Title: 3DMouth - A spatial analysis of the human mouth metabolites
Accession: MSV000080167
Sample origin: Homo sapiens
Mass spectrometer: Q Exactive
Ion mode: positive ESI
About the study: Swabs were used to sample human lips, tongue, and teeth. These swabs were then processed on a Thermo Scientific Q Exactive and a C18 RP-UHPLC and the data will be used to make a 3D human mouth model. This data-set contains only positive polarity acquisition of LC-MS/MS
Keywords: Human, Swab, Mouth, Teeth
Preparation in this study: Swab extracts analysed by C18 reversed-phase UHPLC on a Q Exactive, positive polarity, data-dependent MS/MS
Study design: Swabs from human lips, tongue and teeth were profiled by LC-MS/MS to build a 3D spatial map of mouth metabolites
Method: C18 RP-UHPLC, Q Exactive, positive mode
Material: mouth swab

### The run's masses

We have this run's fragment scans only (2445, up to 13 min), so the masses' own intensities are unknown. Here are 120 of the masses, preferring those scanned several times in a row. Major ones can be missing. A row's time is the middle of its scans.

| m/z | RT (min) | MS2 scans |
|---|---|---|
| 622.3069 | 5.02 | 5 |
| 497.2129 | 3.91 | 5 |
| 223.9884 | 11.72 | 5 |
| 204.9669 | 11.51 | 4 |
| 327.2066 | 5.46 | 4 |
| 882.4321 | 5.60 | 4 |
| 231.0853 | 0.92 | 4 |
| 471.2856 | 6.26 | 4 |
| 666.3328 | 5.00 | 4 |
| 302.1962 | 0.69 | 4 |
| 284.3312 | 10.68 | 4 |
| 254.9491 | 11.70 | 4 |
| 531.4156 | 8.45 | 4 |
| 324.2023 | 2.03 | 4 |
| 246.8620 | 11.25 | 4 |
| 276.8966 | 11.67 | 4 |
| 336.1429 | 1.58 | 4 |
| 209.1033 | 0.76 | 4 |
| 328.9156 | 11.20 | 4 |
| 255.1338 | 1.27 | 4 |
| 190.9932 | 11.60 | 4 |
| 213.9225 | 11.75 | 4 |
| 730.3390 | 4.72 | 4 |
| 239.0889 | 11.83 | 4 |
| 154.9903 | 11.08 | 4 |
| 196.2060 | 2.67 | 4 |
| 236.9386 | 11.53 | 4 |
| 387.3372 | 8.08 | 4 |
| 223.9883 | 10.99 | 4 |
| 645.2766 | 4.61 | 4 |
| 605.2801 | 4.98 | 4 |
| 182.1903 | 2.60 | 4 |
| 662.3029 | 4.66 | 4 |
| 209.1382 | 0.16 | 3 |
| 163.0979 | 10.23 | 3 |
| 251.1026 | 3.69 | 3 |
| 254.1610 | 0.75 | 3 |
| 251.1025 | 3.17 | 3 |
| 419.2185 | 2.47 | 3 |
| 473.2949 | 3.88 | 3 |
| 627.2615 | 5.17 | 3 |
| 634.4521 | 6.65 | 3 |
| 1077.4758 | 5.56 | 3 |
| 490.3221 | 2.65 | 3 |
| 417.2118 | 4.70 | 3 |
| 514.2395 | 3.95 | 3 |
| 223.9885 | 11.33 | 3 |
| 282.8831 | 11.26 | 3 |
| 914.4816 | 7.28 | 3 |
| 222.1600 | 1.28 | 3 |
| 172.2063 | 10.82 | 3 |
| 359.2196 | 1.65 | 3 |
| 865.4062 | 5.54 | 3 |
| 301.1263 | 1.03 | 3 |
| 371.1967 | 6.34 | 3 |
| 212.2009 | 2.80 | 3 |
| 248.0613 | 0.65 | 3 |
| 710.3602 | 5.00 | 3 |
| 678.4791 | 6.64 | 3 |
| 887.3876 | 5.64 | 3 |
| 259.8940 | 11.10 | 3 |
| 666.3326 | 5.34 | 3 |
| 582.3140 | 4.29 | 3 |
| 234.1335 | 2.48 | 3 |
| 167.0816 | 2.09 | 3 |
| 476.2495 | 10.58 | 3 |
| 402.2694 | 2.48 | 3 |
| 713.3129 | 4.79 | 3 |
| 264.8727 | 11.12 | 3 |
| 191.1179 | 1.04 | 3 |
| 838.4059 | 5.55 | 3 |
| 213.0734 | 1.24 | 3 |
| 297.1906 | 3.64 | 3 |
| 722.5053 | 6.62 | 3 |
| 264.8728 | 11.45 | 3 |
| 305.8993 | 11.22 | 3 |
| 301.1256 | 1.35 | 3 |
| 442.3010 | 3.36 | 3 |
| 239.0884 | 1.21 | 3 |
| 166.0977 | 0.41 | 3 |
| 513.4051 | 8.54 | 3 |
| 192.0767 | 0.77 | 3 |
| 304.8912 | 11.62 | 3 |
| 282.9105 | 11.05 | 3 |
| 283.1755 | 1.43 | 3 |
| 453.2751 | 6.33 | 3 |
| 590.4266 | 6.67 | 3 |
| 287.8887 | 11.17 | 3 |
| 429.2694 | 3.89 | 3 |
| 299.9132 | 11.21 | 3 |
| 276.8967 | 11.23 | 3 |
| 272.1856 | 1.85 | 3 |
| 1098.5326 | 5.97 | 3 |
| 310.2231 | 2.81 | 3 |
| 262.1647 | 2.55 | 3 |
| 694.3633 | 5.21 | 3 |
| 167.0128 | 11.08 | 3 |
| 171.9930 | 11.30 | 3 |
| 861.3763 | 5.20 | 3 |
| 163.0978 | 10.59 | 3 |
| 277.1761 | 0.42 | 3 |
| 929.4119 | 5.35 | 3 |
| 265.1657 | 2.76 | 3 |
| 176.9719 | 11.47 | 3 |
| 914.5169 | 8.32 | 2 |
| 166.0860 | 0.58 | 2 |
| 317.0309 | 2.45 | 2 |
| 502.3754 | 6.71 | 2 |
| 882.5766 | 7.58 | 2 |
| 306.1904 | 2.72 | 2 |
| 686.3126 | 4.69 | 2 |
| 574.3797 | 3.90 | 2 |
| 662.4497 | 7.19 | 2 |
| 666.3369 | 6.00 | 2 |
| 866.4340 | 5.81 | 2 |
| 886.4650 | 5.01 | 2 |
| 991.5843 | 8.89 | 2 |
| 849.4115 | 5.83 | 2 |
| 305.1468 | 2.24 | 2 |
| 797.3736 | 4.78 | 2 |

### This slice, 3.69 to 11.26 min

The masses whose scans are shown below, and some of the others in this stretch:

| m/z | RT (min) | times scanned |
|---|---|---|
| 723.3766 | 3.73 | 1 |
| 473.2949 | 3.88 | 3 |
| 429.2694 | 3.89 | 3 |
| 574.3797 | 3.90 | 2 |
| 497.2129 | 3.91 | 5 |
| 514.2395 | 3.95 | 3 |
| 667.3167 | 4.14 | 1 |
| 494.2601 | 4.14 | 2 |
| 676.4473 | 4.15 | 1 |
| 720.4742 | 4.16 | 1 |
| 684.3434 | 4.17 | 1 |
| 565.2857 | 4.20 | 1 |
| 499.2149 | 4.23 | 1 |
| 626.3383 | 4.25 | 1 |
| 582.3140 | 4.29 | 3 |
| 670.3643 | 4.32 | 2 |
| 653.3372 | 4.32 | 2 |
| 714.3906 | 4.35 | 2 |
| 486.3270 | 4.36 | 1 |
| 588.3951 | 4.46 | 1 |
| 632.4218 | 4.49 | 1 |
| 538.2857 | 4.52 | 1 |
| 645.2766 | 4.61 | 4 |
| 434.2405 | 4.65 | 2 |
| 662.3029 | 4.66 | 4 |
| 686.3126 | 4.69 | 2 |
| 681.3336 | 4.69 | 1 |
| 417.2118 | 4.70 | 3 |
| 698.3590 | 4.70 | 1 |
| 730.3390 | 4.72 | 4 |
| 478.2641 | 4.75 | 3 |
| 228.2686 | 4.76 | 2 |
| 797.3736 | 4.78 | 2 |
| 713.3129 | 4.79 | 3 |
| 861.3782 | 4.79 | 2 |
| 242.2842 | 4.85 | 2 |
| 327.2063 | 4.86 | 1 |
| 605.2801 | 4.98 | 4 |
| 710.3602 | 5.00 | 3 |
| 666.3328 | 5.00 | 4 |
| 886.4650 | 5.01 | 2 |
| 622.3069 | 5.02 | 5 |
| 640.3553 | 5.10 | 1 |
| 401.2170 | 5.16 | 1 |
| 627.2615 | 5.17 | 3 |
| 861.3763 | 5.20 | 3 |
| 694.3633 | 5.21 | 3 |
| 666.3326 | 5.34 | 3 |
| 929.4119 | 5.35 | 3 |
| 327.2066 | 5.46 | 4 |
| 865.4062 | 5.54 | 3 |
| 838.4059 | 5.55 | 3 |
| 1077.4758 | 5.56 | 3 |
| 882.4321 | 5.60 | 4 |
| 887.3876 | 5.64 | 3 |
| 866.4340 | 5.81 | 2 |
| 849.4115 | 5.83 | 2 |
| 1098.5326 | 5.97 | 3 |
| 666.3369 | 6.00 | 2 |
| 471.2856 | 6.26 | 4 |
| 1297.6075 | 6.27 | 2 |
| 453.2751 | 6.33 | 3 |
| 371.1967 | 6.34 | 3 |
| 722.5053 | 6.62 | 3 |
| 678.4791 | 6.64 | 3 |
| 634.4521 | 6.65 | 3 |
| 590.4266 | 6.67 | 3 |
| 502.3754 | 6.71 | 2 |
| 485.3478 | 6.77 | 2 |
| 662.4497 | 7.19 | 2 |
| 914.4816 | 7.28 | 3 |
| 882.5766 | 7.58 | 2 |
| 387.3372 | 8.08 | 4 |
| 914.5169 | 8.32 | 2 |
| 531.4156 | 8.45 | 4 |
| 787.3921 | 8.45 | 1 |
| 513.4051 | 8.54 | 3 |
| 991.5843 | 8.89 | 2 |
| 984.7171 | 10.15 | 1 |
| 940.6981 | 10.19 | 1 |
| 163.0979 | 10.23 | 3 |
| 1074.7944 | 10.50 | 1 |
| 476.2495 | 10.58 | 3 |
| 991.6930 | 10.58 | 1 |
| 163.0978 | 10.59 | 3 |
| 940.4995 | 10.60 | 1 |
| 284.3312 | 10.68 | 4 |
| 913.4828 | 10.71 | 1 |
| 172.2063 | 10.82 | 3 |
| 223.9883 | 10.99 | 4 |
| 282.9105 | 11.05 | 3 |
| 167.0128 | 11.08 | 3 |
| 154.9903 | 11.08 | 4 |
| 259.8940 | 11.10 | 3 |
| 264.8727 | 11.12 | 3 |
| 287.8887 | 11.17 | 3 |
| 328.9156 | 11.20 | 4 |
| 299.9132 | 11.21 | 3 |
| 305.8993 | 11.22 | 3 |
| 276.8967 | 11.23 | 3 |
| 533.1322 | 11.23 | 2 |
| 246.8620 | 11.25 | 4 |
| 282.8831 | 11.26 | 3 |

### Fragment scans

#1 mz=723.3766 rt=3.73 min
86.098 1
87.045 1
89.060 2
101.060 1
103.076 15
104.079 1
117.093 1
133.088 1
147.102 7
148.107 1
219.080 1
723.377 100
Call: C32H60NaO16+; most likely C32H60O16 as [M+Na]+. No structure assigned. Another ion of the same compound would help confirm this. Confidence 0.79.
Annotated peaks: 89.060 = C4H9O2+; 101.060 = C5H9O2+; 103.076 = C5H11O2+; 117.093 = C6H13O2+; 147.102 = C7H15O3+; 723.377 = C32H60NaO16+ precursor

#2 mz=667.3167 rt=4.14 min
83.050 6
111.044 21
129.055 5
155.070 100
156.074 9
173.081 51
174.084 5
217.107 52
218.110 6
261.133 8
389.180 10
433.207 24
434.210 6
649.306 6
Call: C30H51O16+; most likely C30H50O16 as [M+H]+. No structure assigned. Confidence 0.97.
Annotated peaks: 83.050 = C5H7O+; 111.044 = C6H7O2+; 129.055 = C6H9O3+; 217.107 = C10H17O5+; 261.133 = C12H21O6+; 389.180 = C18H29O9+; 433.207 = C20H33O10+; 649.306 = C30H49O15+ loss of H2O

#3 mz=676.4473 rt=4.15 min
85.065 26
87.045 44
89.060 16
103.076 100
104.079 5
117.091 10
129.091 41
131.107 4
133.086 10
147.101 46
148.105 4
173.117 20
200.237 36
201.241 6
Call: The ion is C31H66NO14+. Confidence 0.95.
Annotated peaks: 85.065 = C5H9O+; 87.045 = C4H7O2+; 89.060 = C4H9O2+; 103.076 = C5H11O2+; 117.091 = C6H13O2+; 129.091 = C7H13O2+; 131.107 = C7H15O2+; 147.101 = C7H15O3+; 173.117 = C9H17O3+; 200.237 = C13H30N+

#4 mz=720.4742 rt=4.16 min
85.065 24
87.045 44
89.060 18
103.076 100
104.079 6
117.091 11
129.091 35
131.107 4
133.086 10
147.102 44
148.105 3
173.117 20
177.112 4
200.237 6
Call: C33H70NO15+; most likely C33H66O15 as [M+NH4]+. No structure assigned. Confidence 0.91.
Annotated peaks: 85.065 = C5H9O+; 87.045 = C4H7O2+; 89.060 = C4H9O2+; 103.076 = C5H11O2+; 117.091 = C6H13O2+; 129.091 = C7H13O2+; 131.107 = C7H15O2+; 147.102 = C7H15O3+; 173.117 = C9H17O3+; 200.237 = C13H30N+

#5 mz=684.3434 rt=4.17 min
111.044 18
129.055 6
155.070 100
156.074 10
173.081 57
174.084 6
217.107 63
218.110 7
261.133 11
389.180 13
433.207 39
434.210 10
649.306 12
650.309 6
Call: Comes out with scan 2, and together they fit one molecule, C30H50O16, as [M+H]+ there and [M+NH4]+ here. The ion is then C30H54NO16+.
Annotated peaks: 111.044 = C6H7O2+; 129.055 = C6H9O3+; 217.107 = C10H17O5+; 261.133 = C12H21O6+; 389.180 = C18H29O9+; 433.207 = C20H33O10+; 649.306 = C30H49O15+ loss of H2O + NH3; 650.309 = C29H48NO15+

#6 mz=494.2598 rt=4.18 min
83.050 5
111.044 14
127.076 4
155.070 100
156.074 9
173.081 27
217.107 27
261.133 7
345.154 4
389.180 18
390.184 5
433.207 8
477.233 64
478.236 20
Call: C22H40NO11+; most likely C22H36O11 as [M+NH4]+. No structure assigned. Confidence 0.99. Class: Carboxylic acids and derivatives.
Annotated peaks: 83.050 = C5H7O+; 111.044 = C6H7O2+; 217.107 = C10H17O5+; 261.133 = C12H21O6+; 345.154 = C16H25O8+; 389.180 = C18H29O9+; 433.207 = C20H33O10+ loss of C2H7NO; 477.233 = C22H37O11+ loss of NH3

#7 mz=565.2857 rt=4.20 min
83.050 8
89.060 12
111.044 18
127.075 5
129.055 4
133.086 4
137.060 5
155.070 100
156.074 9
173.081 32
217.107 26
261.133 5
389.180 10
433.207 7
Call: C26H45O13+; most likely C26H44O13 as [M+H]+. No structure assigned. Confidence 0.92.
Annotated peaks: 83.050 = C5H7O+; 89.060 = C4H9O2+; 111.044 = C6H7O2+; 127.075 = C7H11O2+; 129.055 = C6H9O3+; 137.060 = C8H9O2+; 217.107 = C10H17O5+; 261.133 = C12H21O6+; 389.180 = C18H29O9+; 433.207 = C20H33O10+

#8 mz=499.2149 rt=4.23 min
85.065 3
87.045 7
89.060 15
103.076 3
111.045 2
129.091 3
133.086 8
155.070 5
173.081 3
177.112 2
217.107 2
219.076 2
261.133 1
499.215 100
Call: C22H36NaO11+; most likely C22H36O11 as [M+Na]+. No structure assigned. Another ion of the same compound would help confirm this. Confidence 0.92.
Annotated peaks: 85.065 = C5H9O+; 87.045 = C4H7O2+; 89.060 = C4H9O2+; 103.076 = C5H11O2+; 111.045 = C6H7O2+; 129.091 = C7H13O2+; 177.112 = C8H17O4+; 499.215 = C22H36NaO11+ precursor

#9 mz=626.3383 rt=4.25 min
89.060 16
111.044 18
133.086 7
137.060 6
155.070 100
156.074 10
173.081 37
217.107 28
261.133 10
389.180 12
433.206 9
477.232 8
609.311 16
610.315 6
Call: C28H52NO14+; most likely C28H48O14 as [M+NH4]+. No structure assigned. Confidence 0.93.
Annotated peaks: 89.060 = C4H9O2+; 111.044 = C6H7O2+; 137.060 = C8H9O2+; 217.107 = C10H17O5+; 261.133 = C12H21O6+; 389.180 = C18H29O9+; 433.206 = C20H33O10+; 477.232 = C22H37O11+; 609.311 = C28H49O14+ loss of NH3

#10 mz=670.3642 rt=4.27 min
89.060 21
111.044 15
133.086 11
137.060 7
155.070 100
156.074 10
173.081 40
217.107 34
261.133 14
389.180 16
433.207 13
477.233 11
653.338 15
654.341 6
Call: C30H56NO15+; most likely C30H52O15 as [M+NH4]+. No structure assigned. Confidence 0.93.
Annotated peaks: 89.060 = C4H9O2+; 111.044 = C6H7O2+; 137.060 = C8H9O2+; 217.107 = C10H17O5+; 261.133 = C12H21O6+; 389.180 = C18H29O9+; 433.207 = C20H33O10+; 477.233 = C22H37O11+; 653.338 = C30H53O15+ loss of NH3

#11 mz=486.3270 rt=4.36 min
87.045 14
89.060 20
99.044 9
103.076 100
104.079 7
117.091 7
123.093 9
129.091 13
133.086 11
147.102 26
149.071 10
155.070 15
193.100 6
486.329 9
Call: C22H48NO10+; most likely C22H44O10 as [M+NH4]+. No structure assigned. Confidence 0.97.
Annotated peaks: 87.045 = C4H7O2+; 89.060 = C4H9O2+; 99.044 = C5H7O2+; 103.076 = C5H11O2+; 117.091 = C6H13O2+; 129.091 = C7H13O2+; 147.102 = C7H15O3+; 193.100 = C15H13+; 486.329 = C22H48NO10+ precursor

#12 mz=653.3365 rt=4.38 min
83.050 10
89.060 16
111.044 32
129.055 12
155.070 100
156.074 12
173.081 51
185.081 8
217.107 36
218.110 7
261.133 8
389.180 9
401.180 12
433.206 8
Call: Elutes with scan 10, and the two masses fit one molecule, C30H52O15, as [M+NH4]+ there and [M+H]+ here. So this ion is probably C30H53O15+.
Annotated peaks: 83.050 = C5H7O+; 89.060 = C4H9O2+; 111.044 = C6H7O2+; 129.055 = C6H9O3+; 185.081 = C9H13O4+; 217.107 = C10H17O5+; 261.133 = C12H21O6+; 389.180 = C18H29O9+; 401.180 = C19H29O9+; 433.206 = C20H33O10+

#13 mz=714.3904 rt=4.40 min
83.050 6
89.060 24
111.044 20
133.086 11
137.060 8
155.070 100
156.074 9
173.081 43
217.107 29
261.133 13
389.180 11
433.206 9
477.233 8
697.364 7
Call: C32H60NO16+; most likely C32H56O16 as [M+NH4]+. No structure assigned. Confidence 0.90.
Annotated peaks: 83.050 = C5H7O+; 89.060 = C4H9O2+; 111.044 = C6H7O2+; 137.060 = C8H9O2+; 217.107 = C10H17O5+; 261.133 = C12H21O6+; 389.180 = C18H29O9+; 433.206 = C20H33O10+; 477.233 = C22H37O11+; 697.364 = C32H57O16+ loss of NH3

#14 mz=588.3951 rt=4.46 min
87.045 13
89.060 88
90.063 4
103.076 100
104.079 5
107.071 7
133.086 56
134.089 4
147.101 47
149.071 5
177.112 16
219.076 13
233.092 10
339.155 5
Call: C27H58NO12+; most likely C27H54O12 as [M+NH4]+. No structure assigned. Confidence 0.90.
Annotated peaks: 87.045 = C4H7O2+; 89.060 = C4H9O2+; 103.076 = C5H11O2+; 107.071 = C4H11O3+; 147.101 = C7H15O3+; 177.112 = C8H17O4+

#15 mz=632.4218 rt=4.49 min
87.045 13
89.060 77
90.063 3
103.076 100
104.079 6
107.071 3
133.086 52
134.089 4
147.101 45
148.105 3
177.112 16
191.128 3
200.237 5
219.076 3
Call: The ion is C29H62NO13+. Confidence 0.94.
Annotated peaks: 87.045 = C4H7O2+; 89.060 = C4H9O2+; 103.076 = C5H11O2+; 147.101 = C7H15O3+; 177.112 = C8H17O4+; 200.237 = C13H30N+

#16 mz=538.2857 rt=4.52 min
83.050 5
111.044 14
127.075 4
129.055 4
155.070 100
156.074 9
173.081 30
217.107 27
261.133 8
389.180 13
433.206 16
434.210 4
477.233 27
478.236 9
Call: C24H44NO12+; most likely C24H40O12 as [M+NH4]+. No structure assigned. Confidence 0.90.
Annotated peaks: 83.050 = C5H7O+; 111.044 = C6H7O2+; 129.055 = C6H9O3+; 217.107 = C10H17O5+; 261.133 = C12H21O6+; 389.180 = C18H29O9+; 433.206 = C20H33O10+; 477.233 = C22H37O11+ loss of C2H7NO

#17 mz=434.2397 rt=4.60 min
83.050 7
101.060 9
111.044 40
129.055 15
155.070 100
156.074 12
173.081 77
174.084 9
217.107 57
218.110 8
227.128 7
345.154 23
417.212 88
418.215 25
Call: C20H36NO9+; most likely C20H32O9 as [M+NH4]+. No structure assigned. Confidence 0.98.
Possible structures for C20H32O9 [M+NH4]+ (probability): O=C1CCCCC(=O)OCCOCCOC(=O)CCCCC(=O)OCCCCO1 (in silico), p=15%; none of these, p=85%
Annotated peaks: 83.050 = C5H7O+; 101.060 = C5H9O2+; 111.044 = C6H7O2+; 129.055 = C6H9O3+; 217.107 = C10H17O5+; 227.128 = C12H19O4+; 345.154 = C16H25O8+ loss of C4H11NO; 417.212 = C20H33O9+ loss of NH3

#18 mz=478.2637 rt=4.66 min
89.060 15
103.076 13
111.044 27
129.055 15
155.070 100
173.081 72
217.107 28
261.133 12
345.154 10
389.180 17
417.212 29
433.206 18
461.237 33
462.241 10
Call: C22H40NO10+; most likely C22H36O10 as [M+NH4]+. No structure assigned. Confidence 0.90.
Annotated peaks: 89.060 = C4H9O2+; 103.076 = C5H11O2+; 111.044 = C6H7O2+; 129.055 = C6H9O3+; 217.107 = C10H17O5+; 261.133 = C12H21O6+; 345.154 = C16H25O8+; 389.180 = C18H29O9+ loss of C4H11NO; 417.212 = C20H33O9+ loss of C2H7NO; 433.206 = C20H33O10+ loss of C2H7N; 461.237 = C22H37O10+ loss of NH3

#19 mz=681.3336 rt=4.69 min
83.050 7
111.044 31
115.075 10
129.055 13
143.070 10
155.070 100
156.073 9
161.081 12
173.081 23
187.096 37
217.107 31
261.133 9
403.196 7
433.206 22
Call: C31H53O16+; most likely C31H52O16 as [M+H]+. No structure assigned. Confidence 0.92.
Annotated peaks: 83.050 = C5H7O+; 111.044 = C6H7O2+; 115.075 = C6H11O2+; 129.055 = C6H9O3+; 143.070 = C7H11O3+; 161.081 = C7H13O4+; 187.096 = C9H15O4+; 217.107 = C10H17O5+; 261.133 = C12H21O6+; 403.196 = C19H31O9+; 433.206 = C20H33O10+

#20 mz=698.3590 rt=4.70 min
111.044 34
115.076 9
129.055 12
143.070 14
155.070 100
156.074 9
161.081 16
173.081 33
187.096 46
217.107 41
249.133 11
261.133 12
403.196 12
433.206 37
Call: Comes out with scan 19, and together they fit one molecule, C31H52O16, as [M+H]+ there and [M+NH4]+ here. The ion is then C31H56NO16+.
Annotated peaks: 111.044 = C6H7O2+; 115.076 = C6H11O2+; 129.055 = C6H9O3+; 143.070 = C7H11O3+; 161.081 = C7H13O4+; 187.096 = C9H15O4+; 217.107 = C10H17O5+; 249.133 = C11H21O6+; 261.133 = C12H21O6+; 403.196 = C19H31O9+; 433.206 = C20H33O10+

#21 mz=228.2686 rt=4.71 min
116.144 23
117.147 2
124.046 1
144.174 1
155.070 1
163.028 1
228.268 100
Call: The ion is C15H34N+. Confidence 1.00. Class: Organonitrogen compounds.
Annotated peaks: 116.144 = C7H18N+; 228.268 = C15H34N+ precursor

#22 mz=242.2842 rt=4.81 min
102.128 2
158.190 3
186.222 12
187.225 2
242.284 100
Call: The ion is C16H36N+. Confidence 1.00.
Annotated peaks: 102.128 = C6H16N+; 158.190 = C10H24N+ loss of C6H12; 186.222 = C12H28N+ loss of C4H8; 242.284 = C16H36N+ precursor

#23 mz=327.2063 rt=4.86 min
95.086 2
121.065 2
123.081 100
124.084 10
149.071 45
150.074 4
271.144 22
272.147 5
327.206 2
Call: C20H27N2O2+; most likely C20H26N2O2 as [M+H]+. No structure assigned. Confidence 0.97.
Annotated peaks: 123.081 = C8H11O+; 149.071 = C8H9N2O+; 271.144 = C16H19N2O2+ loss of C4H8; 327.206 = C20H27N2O2+ precursor

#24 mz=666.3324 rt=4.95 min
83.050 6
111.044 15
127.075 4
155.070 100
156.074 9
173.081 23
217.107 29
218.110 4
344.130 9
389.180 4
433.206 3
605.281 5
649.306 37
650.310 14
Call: C30H52NO15+; most likely C30H48O15 as [M+NH4]+. No structure assigned. Confidence 0.96.
Possible structures for C30H48O15 [M+NH4]+ (probability): O=C1CCCCC(=O)OCCOCCOC(=O)CCCCC(=O)OCCOCCOC(=O)CCCCC(=O)OCCOCCO1 (in silico), p=21%; none of these, p=79%
Annotated peaks: 83.050 = C5H7O+; 111.044 = C6H7O2+; 217.107 = C10H17O5+; 344.130 = C22H18NO3+; 605.281 = C28H45O14+ loss of C2H7NO; 649.306 = C30H49O15+ loss of NH3

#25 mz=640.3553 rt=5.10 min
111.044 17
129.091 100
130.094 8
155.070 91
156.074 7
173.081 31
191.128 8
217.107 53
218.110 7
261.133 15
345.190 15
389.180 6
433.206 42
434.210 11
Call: C29H54NO14+; most likely C29H50O14 as [M+NH4]+. No structure assigned. Confidence 0.90.
Annotated peaks: 111.044 = C6H7O2+; 129.091 = C7H13O2+; 191.128 = C9H19O4+; 217.107 = C10H17O5+; 261.133 = C12H21O6+; 345.190 = C17H29O7+; 389.180 = C18H29O9+; 433.206 = C20H33O10+

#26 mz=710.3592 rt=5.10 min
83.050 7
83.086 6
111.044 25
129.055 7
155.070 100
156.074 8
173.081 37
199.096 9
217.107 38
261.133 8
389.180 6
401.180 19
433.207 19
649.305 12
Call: C32H56NO16+; most likely C32H52O16 as [M+NH4]+. No structure assigned. Confidence 0.94.
Annotated peaks: 83.050 = C5H7O+; 83.086 = C6H11+; 111.044 = C6H7O2+; 129.055 = C6H9O3+; 199.096 = C10H15O4+; 217.107 = C10H17O5+; 261.133 = C12H21O6+; 401.180 = C19H29O9+; 433.207 = C20H33O10+; 649.305 = C30H49O15+ loss of C2H7NO

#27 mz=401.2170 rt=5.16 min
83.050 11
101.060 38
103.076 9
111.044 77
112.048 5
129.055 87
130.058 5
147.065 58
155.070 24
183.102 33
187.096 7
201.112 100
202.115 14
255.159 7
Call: The ion is C20H33O8+. Confidence 1.00. Class: Carboxylic acids and derivatives.
Annotated peaks: 83.050 = C5H7O+; 101.060 = C5H9O2+; 103.076 = C5H11O2+; 111.044 = C6H7O2+; 129.055 = C6H9O3+; 147.065 = C6H11O4+; 183.102 = C10H15O3+; 187.096 = C9H15O4+; 201.112 = C10H17O4+; 255.159 = C14H23O4+

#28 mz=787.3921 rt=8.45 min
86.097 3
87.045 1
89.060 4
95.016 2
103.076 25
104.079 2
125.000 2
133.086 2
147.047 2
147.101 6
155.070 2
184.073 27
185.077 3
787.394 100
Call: Low-mass fragments fit 89.060 C4H9O2+, 87.045 C4H7O2+, 86.097 C5H12N+. Commonly read as 89.060 (polyethylene glycol unit), though other structures fit. Formula: undetermined. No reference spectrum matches.

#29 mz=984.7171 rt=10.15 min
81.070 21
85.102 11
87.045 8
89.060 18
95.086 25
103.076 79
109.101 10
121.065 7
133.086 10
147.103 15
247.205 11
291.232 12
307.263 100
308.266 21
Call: Low-mass fragments fit 95.086 C7H11+, 89.060 C4H9O2+, 87.045 C4H7O2+, 85.102 C6H13+, 81.070 C6H9+. Commonly read as 89.060 (polyethylene glycol unit), though other structures fit. Formula: undetermined. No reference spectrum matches.

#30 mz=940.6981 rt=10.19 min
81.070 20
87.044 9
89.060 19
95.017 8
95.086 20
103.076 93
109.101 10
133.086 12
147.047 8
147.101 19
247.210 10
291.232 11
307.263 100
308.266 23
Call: Low-mass fragments fit 95.086 C7H11+, 89.060 C4H9O2+, 87.044 C4H7O2+, 81.070 C6H9+. Commonly read as 89.060 (polyethylene glycol unit), though other structures fit. Formula: undetermined. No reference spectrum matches.

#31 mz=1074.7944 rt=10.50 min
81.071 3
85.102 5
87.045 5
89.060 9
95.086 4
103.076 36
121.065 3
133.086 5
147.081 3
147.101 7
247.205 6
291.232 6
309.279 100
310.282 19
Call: Low-mass fragments fit 89.060 C4H9O2+, 87.045 C4H7O2+, 85.102 C6H13+. Formula: undetermined. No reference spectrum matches.

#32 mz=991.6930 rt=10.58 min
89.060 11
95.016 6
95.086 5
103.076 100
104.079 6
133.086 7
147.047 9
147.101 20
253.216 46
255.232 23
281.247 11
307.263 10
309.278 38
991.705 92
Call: Low-mass fragments fit 95.086 C7H11+, 89.060 C4H9O2+. Formula: undetermined. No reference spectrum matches.

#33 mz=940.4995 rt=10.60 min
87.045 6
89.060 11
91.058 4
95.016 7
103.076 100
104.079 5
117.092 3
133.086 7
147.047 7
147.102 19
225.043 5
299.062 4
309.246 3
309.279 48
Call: Low-mass fragments fit 89.060 C4H9O2+, 87.045 C4H7O2+. Formula: undetermined. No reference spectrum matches.

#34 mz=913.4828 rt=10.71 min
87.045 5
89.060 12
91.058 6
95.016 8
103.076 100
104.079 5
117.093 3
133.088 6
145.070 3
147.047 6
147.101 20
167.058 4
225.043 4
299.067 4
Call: Low-mass fragments fit 89.060 C4H9O2+, 87.045 C4H7O2+. Formula: undetermined. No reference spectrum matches.

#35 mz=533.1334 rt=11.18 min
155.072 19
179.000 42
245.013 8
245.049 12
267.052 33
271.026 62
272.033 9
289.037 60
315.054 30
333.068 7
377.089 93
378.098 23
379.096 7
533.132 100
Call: Tentative formulas, best first: C22H29O13S+ 0.16. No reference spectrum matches.

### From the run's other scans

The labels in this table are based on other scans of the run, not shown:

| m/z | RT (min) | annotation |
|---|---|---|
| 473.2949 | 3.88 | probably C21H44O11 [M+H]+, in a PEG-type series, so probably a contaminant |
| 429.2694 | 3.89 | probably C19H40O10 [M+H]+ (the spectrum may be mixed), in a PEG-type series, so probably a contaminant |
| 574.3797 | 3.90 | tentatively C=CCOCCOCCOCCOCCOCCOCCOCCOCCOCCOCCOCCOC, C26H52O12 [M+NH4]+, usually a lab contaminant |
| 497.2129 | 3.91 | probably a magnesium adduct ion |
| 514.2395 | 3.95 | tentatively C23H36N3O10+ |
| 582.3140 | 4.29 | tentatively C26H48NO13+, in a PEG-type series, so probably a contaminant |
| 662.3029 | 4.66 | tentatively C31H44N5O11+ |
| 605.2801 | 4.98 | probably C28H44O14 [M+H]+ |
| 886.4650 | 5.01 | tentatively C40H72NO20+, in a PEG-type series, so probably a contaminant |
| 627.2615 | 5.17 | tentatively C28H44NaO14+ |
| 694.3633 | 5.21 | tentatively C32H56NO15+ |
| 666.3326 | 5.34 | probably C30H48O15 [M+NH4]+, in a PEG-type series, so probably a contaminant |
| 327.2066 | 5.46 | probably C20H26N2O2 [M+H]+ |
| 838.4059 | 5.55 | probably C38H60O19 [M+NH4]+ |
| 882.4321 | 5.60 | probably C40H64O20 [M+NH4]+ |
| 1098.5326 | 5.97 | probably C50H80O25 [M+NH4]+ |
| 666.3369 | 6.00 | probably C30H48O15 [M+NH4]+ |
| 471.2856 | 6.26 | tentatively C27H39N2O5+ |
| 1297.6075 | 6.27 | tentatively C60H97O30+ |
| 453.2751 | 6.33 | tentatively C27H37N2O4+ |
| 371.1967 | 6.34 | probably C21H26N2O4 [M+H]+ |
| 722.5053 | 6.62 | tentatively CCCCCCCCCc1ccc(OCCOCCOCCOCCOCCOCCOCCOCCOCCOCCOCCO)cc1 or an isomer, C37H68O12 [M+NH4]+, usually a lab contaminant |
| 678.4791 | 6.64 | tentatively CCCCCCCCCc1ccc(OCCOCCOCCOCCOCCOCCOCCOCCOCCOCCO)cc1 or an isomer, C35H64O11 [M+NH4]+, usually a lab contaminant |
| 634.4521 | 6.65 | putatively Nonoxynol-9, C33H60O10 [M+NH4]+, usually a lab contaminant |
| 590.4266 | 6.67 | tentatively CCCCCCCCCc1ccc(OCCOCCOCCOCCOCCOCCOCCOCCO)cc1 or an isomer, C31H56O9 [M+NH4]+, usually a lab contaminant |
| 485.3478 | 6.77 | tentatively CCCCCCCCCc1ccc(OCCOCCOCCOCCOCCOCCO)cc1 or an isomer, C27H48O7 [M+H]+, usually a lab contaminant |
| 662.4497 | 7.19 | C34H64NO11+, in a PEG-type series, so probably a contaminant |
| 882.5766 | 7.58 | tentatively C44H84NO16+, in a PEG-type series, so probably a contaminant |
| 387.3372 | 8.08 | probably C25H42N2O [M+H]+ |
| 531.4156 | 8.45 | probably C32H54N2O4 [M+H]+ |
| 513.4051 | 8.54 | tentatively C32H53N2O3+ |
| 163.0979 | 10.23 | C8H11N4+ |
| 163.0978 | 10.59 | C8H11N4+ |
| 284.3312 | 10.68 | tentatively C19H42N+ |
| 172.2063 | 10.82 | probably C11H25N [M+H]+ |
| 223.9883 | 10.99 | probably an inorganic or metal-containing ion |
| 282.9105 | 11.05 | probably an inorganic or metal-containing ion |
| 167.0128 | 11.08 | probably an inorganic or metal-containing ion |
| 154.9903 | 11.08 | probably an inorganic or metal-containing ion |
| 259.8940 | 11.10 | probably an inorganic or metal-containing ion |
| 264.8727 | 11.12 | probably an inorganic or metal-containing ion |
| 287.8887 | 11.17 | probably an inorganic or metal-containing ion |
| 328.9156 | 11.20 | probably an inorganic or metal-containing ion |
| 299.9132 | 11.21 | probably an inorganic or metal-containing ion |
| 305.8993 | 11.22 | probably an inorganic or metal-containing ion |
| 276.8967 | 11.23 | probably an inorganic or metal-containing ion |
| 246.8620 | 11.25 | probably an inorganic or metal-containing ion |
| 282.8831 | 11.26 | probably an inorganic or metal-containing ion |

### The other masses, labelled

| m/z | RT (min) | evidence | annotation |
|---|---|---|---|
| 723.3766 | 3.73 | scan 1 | probably C32H60O16 [M+Na]+ |
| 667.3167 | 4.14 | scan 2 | probably C30H50O16 [M+H]+ |
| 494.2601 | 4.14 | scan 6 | probably C22H36O11 [M+NH4]+, in a PEG-type series, so probably a contaminant |
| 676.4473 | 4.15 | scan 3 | C31H66NO14+, in a PEG-type series, so probably a contaminant |
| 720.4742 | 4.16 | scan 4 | probably C33H66O15 [M+NH4]+, in a PEG-type series, so probably a contaminant |
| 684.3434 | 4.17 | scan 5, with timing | probably [M+NH4]+ of the molecule that gives 667.3167 (C30H50O16) |
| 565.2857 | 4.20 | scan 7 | probably C26H44O13 [M+H]+, in a PEG-type series, so probably a contaminant |
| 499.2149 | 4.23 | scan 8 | probably C22H36O11 [M+Na]+ |
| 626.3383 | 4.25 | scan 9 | probably C28H48O14 [M+NH4]+, in a PEG-type series, so probably a contaminant |
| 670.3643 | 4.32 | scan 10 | probably C30H52O15 [M+NH4]+, in a PEG-type series, so probably a contaminant |
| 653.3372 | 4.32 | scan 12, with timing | probably [M+H]+ of the molecule that gives 670.3643 (C30H52O15), in a PEG-type series, so probably a contaminant |
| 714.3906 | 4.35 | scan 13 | probably C32H56O16 [M+NH4]+, in a PEG-type series, so probably a contaminant |
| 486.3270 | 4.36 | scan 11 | probably C22H44O10 [M+NH4]+, in a PEG-type series, so probably a contaminant |
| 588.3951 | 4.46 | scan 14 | probably C27H54O12 [M+NH4]+, in a PEG-type series, so probably a contaminant |
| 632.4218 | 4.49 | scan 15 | C29H62NO13+, in a PEG-type series, so probably a contaminant |
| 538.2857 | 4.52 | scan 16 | probably C24H40O12 [M+NH4]+, in a PEG-type series, so probably a contaminant |
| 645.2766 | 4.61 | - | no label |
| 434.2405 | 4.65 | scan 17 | probably C20H32O9 [M+NH4]+ |
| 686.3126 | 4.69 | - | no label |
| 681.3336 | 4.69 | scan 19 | probably C31H52O16 [M+H]+ |
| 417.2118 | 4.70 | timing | probably [M+H]+ of the molecule that gives 434.2405 (C20H32O9) |
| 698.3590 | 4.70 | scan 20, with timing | probably [M+NH4]+ of the molecule that gives 681.3336 (C31H52O16) |
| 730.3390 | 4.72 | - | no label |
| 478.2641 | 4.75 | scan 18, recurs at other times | probably C22H36O10 [M+NH4]+ (perhaps background, or a peak's tail) |
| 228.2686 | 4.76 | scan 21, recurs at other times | C15H34N+ (perhaps background, or a peak's tail) |
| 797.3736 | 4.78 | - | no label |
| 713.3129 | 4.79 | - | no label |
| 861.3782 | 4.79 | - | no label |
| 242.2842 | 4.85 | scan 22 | C16H36N+ |
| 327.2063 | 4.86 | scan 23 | probably C20H26N2O2 [M+H]+ |
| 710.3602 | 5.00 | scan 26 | probably C32H52O16 [M+NH4]+, in a PEG-type series, so probably a contaminant |
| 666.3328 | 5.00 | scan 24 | probably C30H48O15 [M+NH4]+, in a PEG-type series, so probably a contaminant |
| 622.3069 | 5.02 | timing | probably [M+NH4]+ of the molecule that gives 605.2801 (C28H44O14) |
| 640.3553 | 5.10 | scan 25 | probably C29H50O14 [M+NH4]+ |
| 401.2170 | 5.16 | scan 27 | C20H33O8+ |
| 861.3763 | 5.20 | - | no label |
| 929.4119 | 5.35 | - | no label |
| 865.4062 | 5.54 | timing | probably [M+H]+ of the molecule that gives 882.4321 (C40H64O20) |
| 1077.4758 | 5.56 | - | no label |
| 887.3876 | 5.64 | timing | probably [M+Na]+ of the molecule that gives 882.4321 (C40H64O20) |
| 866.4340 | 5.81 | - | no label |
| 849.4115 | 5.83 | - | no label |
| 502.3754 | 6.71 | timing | probably [M+NH4]+ of the molecule that gives 485.3478 (tentatively CCCCCCCCCc1ccc(OCCOCCOCCOCCOCCOCCO)cc1 or an isomer), usually a lab contaminant |
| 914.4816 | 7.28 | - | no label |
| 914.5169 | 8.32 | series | probably a PEG-type polymer or detergent, one of a series 44.026 Da apart in neutral mass |
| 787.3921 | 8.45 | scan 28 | no label |
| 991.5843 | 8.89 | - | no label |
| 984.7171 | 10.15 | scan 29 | no label |
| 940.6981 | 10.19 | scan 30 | no label |
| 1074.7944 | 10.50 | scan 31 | no label |
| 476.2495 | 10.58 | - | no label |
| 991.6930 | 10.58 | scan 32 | no label |
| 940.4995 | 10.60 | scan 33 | no label |
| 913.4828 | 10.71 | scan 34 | no label |
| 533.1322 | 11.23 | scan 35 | no label |

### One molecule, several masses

- At 4.14 min, 2 masses probably come from one molecule, C30H50O16: 667.3167 [M+H]+ and 684.3434 [M+NH4]+.
- At 4.32 min, 2 masses probably come from one molecule, C30H52O15, in a PEG-type series, so probably a contaminant: 670.3643 [M+NH4]+ and 653.3372 [M+H]+.
- At 4.65 min, 2 masses probably come from one molecule, C20H32O9: 434.2405 [M+NH4]+ and 417.2118 [M+H]+.
- At 4.69 min, 2 masses probably come from one molecule, C31H52O16: 681.3336 [M+H]+ and 698.3590 [M+NH4]+.
- At 4.98 min, 2 masses probably come from one molecule, C28H44O14: 605.2801 [M+H]+ and 622.3069 [M+NH4]+.
- At 5.60 min, 3 masses probably come from one molecule, C40H64O20: 882.4321 [M+NH4]+, 865.4062 [M+H]+ and 887.3876 [M+Na]+.
- At 6.77 min, 2 masses probably come from one molecule, tentatively CCCCCCCCCc1ccc(OCCOCCOCCOCCOCCOCCO)cc1 or an isomer (C27H48O7), usually a lab contaminant: 485.3478 [M+H]+ and 502.3754 [M+NH4]+.